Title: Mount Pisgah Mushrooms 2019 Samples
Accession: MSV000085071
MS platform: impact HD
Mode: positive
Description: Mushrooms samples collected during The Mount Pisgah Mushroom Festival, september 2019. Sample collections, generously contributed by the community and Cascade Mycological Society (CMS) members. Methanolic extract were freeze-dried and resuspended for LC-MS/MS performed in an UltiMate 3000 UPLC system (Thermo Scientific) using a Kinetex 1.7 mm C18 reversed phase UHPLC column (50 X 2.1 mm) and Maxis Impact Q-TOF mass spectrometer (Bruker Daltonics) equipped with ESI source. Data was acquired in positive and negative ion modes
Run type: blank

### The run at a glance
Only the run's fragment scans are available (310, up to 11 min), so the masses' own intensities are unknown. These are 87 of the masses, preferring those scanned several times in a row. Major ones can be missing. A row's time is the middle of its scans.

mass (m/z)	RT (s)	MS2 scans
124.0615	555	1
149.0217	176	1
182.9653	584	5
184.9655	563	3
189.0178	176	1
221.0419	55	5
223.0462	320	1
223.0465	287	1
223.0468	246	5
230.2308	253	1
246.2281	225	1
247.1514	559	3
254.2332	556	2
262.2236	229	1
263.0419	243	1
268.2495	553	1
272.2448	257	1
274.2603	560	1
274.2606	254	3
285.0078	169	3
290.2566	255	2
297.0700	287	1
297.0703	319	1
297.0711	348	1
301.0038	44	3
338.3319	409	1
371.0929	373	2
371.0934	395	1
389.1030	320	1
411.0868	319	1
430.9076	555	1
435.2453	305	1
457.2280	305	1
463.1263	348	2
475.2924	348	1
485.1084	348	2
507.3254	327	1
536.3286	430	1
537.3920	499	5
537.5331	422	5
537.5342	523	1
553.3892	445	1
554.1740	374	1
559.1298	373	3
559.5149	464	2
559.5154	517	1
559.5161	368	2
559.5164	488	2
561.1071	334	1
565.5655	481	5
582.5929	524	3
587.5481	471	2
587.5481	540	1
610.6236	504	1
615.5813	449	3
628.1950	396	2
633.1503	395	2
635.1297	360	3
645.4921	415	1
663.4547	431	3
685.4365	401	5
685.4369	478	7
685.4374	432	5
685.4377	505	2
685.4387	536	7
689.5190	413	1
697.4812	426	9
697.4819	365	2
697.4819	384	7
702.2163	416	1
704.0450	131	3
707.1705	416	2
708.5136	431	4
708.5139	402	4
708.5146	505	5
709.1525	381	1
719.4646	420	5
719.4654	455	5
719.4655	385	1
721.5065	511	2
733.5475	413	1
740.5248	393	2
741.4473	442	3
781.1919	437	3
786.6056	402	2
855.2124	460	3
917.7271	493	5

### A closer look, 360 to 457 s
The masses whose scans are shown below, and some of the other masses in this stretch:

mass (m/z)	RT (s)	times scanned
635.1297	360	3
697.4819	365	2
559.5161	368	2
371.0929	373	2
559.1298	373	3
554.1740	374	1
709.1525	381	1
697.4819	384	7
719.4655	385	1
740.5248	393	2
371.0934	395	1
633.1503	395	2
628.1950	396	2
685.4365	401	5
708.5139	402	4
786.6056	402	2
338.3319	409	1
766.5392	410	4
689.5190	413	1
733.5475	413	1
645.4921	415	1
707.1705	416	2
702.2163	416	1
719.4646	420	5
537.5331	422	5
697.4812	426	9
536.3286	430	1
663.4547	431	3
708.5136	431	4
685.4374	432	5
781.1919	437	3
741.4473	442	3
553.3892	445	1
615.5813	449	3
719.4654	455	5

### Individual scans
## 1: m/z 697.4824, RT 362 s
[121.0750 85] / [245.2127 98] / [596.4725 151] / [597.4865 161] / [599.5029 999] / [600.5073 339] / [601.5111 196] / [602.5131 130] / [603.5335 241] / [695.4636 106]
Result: C39H70O8P+; most likely C39H69O8P as [M+H]+. No structure assigned.

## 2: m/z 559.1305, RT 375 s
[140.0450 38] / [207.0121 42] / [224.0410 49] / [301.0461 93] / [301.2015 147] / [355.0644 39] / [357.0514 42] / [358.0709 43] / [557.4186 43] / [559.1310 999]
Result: Fragments with one fitting formula: 140.0450 C5H6N3O2+.

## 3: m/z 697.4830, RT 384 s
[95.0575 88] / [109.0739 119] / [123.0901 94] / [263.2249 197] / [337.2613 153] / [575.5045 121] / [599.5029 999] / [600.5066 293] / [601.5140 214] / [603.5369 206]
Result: C39H70O8P+; most likely C39H69O8P as [M+H]+. No structure assigned.

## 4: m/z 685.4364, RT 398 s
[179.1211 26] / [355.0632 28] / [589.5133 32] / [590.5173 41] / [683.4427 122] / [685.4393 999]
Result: Tentative composition C42H63NaO4P+. This ion alone may not settle the call.

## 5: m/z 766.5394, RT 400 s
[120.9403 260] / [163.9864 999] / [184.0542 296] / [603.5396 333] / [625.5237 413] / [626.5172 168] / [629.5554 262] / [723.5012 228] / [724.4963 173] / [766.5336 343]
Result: A weak lead: PE 38:5, C43H76NO8P, [M+H]+.

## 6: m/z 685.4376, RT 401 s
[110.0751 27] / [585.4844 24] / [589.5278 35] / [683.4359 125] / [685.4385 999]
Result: Composition C42H63NaO4P+; not identified further. This ion alone may not settle the call.

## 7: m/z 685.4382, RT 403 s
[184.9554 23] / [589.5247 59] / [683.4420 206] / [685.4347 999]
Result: Composition C42H63NaO4P+; not identified further. This ion alone may not settle the call.

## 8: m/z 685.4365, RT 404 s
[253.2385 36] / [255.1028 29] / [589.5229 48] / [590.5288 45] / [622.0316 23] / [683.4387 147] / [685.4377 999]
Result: Composition C42H63NaO4P+; not identified further. This ion alone may not settle the call.

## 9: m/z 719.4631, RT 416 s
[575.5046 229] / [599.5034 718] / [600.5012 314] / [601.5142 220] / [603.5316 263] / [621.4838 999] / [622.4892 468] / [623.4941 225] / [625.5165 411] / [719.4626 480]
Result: Tentative composition C39H69NaO8P+.

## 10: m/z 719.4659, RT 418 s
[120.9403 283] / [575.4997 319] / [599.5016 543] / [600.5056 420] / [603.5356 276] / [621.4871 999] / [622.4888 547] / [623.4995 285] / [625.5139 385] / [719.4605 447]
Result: Tentative composition C39H69NaO8P+.

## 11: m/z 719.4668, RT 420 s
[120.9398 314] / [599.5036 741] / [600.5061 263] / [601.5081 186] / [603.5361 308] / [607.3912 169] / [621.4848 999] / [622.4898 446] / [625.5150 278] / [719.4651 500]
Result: Tentative composition C39H69NaO8P+. Confidence 0.51.
Fragment ions: 599.5036 = C37H68NaO4+ | 621.4848 = C39H66NaO4+ (loss of H3PO4) | 719.4651 = precursor

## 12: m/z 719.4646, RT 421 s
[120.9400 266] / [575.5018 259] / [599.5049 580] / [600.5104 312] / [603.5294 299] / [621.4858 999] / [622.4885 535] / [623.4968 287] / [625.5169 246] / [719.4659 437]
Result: C39H69NaO8P+; most likely C39H69O8P as [M+Na]+. No structure assigned.

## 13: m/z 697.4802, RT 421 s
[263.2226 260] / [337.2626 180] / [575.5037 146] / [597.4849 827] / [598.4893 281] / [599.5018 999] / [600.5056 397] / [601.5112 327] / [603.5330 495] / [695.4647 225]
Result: C39H70O8P+; most likely C39H69O8P as [M+H]+. No structure assigned. Confidence 0.90. Likely class: Glycerophospholipids.
Fragment ions: 263.2226 = C14H31O4+ | 575.5037 = C37H67O4+ | 597.4849 = C39H65O4+ | 599.5018 = C39H67O4+ (loss of H3PO4)

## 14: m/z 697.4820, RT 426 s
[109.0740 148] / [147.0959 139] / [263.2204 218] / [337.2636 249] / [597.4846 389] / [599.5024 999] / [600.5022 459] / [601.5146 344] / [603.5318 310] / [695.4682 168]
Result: C39H70O8P+; most likely C39H69O8P as [M+H]+. No structure assigned.

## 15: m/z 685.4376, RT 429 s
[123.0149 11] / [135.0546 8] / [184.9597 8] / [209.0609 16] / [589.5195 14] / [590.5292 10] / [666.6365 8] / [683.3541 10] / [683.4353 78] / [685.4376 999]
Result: Composition C42H63NaO4P+; not identified further. This ion alone may not settle the call.

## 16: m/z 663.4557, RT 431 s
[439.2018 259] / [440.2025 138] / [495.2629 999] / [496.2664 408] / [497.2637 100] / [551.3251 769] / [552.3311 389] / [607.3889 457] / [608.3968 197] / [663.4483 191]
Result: Tentative composition C42H64O4P+. The call may need more than this one scan.

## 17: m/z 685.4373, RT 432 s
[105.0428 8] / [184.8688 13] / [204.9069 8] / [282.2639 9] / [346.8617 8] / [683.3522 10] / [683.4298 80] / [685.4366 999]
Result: Composition C42H63NaO4P+; not identified further. This ion alone may not settle the call.

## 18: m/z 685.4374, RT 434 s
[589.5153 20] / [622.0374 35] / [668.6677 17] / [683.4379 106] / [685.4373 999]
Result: Composition C42H63NaO4P+; not identified further. This ion alone may not settle the call.

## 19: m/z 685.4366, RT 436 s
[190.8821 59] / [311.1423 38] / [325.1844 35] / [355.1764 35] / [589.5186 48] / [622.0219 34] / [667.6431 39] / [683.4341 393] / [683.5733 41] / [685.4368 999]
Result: Composition C42H63NaO4P+; not identified further. This ion alone may not settle the call.

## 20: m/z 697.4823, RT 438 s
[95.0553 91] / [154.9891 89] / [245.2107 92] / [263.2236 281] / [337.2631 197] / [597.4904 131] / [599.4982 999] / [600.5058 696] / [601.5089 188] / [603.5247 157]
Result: Composition C39H70O8P+; not identified further.

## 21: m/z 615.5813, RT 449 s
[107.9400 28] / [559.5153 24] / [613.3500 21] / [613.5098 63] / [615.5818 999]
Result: Reads as inorganic or metal-containing ion. Confidence 0.65.

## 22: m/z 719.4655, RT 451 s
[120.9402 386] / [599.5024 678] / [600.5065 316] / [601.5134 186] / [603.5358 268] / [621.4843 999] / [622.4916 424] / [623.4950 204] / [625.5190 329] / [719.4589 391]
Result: Tentative composition C39H69NaO8P+. Confidence 0.51.
Fragment ions: 599.5024 = C37H68NaO4+ | 621.4843 = C39H66NaO4+ (loss of H3PO4) | 622.4916 = C39H67NaO4+• | 719.4589 = precursor

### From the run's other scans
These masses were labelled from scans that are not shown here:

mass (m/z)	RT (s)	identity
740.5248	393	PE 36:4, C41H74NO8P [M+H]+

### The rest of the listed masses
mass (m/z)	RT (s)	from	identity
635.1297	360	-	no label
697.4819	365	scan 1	probably C39H69O8P [M+H]+
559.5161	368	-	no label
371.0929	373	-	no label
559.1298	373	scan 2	no label
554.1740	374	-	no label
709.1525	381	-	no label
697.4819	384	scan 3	probably C39H69O8P [M+H]+
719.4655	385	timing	probably [M+Na]+ of the molecule that gives 697.4819 (C39H69O8P)
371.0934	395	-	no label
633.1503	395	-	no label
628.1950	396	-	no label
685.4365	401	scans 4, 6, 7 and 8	tentatively C42H63NaO4P+
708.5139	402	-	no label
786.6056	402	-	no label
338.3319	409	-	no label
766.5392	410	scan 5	tentatively PE 38:5, C43H76NO8P [M+H]+
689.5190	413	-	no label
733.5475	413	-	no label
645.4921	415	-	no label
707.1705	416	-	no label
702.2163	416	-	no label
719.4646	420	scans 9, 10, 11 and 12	probably C39H69O8P [M+Na]+
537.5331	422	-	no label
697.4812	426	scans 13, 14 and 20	probably C39H69O8P [M+H]+
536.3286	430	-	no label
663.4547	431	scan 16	tentatively C42H64O4P+
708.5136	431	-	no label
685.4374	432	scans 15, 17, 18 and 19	probably C42H63NaO4P+
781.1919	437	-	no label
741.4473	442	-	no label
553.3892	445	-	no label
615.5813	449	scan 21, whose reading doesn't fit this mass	no label
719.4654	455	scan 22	tentatively C39H69NaO8P+

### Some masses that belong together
- At 384 s, 2 masses probably come from one molecule, C39H69O8P: 697.4819 [M+H]+ and 719.4655 [M+Na]+.